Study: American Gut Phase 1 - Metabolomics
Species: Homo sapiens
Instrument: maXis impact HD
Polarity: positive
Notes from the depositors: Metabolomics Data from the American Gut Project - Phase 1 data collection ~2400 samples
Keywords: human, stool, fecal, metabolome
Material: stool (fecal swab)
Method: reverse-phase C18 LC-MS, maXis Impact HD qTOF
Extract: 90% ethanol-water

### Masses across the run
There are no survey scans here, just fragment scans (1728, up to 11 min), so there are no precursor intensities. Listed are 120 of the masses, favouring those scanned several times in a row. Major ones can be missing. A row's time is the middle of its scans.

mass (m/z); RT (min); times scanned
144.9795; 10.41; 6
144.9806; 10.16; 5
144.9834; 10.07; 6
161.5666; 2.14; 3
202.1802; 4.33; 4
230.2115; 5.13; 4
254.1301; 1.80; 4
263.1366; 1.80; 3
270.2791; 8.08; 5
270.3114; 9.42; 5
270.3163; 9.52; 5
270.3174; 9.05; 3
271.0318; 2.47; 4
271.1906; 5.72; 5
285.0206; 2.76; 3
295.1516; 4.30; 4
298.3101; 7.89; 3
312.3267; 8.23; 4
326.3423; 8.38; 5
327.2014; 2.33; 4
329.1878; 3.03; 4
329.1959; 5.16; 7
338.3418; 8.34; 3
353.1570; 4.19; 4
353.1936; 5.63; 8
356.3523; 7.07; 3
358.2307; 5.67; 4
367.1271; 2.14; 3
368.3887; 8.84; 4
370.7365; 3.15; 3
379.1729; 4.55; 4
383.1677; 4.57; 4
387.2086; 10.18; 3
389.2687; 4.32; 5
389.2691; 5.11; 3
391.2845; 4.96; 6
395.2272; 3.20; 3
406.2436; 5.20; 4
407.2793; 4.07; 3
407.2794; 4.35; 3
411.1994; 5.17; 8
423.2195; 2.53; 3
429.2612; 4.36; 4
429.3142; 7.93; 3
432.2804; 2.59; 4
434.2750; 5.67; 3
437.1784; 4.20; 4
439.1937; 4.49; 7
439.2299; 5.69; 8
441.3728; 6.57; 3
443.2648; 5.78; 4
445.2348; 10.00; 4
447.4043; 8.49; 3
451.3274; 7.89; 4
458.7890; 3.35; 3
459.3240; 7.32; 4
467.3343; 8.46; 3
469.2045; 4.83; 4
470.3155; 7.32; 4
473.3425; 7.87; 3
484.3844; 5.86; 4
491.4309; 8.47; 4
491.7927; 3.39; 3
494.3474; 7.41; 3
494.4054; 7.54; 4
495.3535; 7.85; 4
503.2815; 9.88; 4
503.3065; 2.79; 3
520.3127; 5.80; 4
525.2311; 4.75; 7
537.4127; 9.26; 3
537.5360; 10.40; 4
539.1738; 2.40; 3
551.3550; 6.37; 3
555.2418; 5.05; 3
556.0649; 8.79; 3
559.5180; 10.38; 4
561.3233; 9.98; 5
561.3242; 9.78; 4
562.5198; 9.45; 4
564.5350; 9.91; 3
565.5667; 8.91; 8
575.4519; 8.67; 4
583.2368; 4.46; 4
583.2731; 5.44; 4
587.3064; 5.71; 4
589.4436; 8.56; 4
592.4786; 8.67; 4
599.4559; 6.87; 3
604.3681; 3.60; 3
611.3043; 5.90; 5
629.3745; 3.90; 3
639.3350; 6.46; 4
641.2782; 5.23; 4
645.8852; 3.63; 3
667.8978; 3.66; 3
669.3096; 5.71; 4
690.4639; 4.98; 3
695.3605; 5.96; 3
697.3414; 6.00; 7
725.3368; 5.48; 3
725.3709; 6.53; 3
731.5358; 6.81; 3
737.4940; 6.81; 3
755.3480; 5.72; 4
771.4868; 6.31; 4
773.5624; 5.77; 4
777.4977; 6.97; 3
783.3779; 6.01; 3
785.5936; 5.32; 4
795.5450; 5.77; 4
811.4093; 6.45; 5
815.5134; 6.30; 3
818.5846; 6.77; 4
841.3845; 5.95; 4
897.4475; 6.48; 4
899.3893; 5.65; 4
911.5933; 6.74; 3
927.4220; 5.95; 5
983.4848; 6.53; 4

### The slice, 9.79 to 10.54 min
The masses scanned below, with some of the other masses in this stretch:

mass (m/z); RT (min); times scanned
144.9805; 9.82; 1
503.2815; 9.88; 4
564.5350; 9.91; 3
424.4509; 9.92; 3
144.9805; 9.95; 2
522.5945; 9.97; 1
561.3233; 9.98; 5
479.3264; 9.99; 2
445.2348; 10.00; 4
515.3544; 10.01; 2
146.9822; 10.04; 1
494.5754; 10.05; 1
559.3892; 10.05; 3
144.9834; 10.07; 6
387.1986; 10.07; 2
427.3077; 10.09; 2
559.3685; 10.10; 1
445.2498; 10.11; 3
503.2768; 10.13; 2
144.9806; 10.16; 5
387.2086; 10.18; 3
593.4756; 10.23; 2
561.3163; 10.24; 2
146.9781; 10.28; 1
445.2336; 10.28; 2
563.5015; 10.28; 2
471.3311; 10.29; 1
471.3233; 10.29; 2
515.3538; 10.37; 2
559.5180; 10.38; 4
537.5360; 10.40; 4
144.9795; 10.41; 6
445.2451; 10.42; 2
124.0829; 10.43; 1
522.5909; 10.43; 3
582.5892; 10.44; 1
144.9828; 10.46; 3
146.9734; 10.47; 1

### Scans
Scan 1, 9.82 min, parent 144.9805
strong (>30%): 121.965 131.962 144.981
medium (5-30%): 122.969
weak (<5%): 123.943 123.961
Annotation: Likely inorganic or metal-containing ion. Estimated probability 0.80.

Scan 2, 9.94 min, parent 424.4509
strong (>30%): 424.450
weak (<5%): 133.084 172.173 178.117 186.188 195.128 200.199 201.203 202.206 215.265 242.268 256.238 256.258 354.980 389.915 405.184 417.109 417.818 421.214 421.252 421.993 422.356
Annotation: Best ion formula, uncertain: C28H58NO+. This scan alone may not settle the call.

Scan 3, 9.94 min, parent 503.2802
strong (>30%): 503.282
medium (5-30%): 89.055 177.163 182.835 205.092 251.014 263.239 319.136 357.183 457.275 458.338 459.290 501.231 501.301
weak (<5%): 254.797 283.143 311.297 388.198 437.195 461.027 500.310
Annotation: Precursor loses CO2 to 459.290, CH2O2 to 457.275. Formula: undetermined. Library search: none.

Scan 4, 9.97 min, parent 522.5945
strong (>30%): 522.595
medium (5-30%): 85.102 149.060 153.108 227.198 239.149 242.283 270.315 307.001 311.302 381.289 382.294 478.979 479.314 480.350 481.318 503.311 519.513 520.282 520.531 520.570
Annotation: Best ion formula, uncertain: C36H76N+. This scan alone may not settle the call.

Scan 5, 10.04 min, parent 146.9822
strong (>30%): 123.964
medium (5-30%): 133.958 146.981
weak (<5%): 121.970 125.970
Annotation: Likely inorganic or metal-containing ion. Estimated probability 0.80.

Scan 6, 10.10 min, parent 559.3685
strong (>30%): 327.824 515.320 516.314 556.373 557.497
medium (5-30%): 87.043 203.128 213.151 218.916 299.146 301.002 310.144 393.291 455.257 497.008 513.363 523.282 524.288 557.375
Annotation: Precursor loses CH2O2 to 513.363. By mass alone: 87.043 C4H7O2+. Formula: undetermined. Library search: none.

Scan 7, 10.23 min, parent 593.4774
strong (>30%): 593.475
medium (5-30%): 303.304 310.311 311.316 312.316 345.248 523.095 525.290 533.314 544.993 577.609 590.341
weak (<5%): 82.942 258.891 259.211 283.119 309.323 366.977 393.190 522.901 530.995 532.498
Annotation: Best ion formula, uncertain: C36H65O6+. This scan alone may not settle the call.

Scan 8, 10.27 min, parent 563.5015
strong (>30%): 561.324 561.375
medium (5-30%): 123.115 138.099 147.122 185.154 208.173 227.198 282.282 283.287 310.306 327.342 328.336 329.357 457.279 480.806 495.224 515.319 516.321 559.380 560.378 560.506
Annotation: Composition C36H67O4+; not identified further. This scan alone may not settle the call. Much of the strong signal is not assigned to this ion.

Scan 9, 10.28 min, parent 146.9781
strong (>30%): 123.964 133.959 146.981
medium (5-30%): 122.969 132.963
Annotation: Likely inorganic or metal-containing ion. Estimated probability 0.80.

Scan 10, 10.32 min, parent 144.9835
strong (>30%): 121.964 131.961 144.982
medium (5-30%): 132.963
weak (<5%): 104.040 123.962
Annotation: Likely inorganic or metal-containing ion. Estimated probability 0.80.

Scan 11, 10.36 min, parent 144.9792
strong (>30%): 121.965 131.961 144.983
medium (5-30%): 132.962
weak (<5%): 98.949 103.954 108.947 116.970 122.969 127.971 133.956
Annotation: Likely inorganic or metal-containing ion. Estimated probability 0.80.

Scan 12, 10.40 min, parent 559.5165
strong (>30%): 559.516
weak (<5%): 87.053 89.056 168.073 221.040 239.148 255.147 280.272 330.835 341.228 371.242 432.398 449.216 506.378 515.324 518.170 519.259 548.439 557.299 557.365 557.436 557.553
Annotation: Best ion formula, uncertain: C34H68N2NaO2+. This ion alone may not settle the call.

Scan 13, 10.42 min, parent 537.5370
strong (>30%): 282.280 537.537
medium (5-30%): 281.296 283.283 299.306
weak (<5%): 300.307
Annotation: Tentatively N-[2-(hexadecanoylamino)ethyl]hexadecanamide, CCCCCCCCCCCCCCCC(=O)NCCNC(=O)CCCCCCCCCCCCCCC or a related isomer (C34H68N2O2, [M+H]+). Estimated probability 0.68. Class: Fatty Acyls.
Annotated peaks:
537.537: C34H69N2O2+ precursor
299.306: C18H39N2O+
282.280: C18H36NO+
281.296: C18H37N2+

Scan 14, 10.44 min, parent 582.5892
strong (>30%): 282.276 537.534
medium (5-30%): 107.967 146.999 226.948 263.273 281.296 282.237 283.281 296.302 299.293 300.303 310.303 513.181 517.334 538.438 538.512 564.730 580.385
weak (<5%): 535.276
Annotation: Best ion formula, uncertain: C36H76N3O2+. This scan alone may not settle the call.

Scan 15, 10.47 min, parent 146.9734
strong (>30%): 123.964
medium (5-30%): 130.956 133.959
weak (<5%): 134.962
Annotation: Likely inorganic or metal-containing ion. Estimated probability 0.80.

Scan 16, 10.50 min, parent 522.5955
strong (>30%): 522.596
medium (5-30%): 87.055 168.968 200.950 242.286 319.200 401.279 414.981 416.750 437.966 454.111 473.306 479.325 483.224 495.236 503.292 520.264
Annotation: Best ion formula, uncertain: C36H76N+. This scan alone may not settle the call.

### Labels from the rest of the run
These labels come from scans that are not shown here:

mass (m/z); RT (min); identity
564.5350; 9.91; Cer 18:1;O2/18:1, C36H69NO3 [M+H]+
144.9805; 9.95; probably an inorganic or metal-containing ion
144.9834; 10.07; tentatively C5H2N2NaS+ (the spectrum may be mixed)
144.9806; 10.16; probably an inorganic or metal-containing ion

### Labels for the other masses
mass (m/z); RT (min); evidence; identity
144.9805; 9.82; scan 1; probably an inorganic or metal-containing ion
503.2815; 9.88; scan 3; unknown
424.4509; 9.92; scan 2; tentatively C28H58NO+
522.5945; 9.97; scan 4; tentatively C36H76N+
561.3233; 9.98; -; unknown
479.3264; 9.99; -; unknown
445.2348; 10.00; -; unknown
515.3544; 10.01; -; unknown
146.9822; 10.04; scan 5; probably an inorganic or metal-containing ion
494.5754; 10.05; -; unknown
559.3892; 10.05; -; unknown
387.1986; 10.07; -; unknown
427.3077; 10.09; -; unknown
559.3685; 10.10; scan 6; unknown
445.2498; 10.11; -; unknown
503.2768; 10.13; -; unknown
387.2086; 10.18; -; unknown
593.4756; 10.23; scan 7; tentatively C36H65O6+
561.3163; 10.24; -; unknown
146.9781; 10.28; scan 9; probably an inorganic or metal-containing ion
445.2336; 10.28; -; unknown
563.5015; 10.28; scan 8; probably C36H67O4+ (the spectrum may be mixed)
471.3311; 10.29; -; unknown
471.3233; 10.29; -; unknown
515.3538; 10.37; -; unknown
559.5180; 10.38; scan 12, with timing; probably [M+Na]+ of the molecule that gives 537.5360 (tentatively N-[2-(hexadecanoylamino)ethyl]hexadecanamide or an isomer), usually a lab contaminant
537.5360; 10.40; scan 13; tentatively N-[2-(hexadecanoylamino)ethyl]hexadecanamide or an isomer, C34H68N2O2 [M+H]+, usually a lab contaminant
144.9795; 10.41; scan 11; probably an inorganic or metal-containing ion
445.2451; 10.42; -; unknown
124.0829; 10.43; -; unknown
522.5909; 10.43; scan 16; tentatively C36H76N+
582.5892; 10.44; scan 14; tentatively C36H76N3O2+
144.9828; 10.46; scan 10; probably an inorganic or metal-containing ion
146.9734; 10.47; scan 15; probably an inorganic or metal-containing ion

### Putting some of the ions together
- At 10.40 min, 2 masses probably come from one molecule, tentatively N-[2-(hexadecanoylamino)ethyl]hexadecanamide or an isomer (C34H68N2O2), usually a lab contaminant: 537.5360 [M+H]+ and 559.5180 [M+Na]+.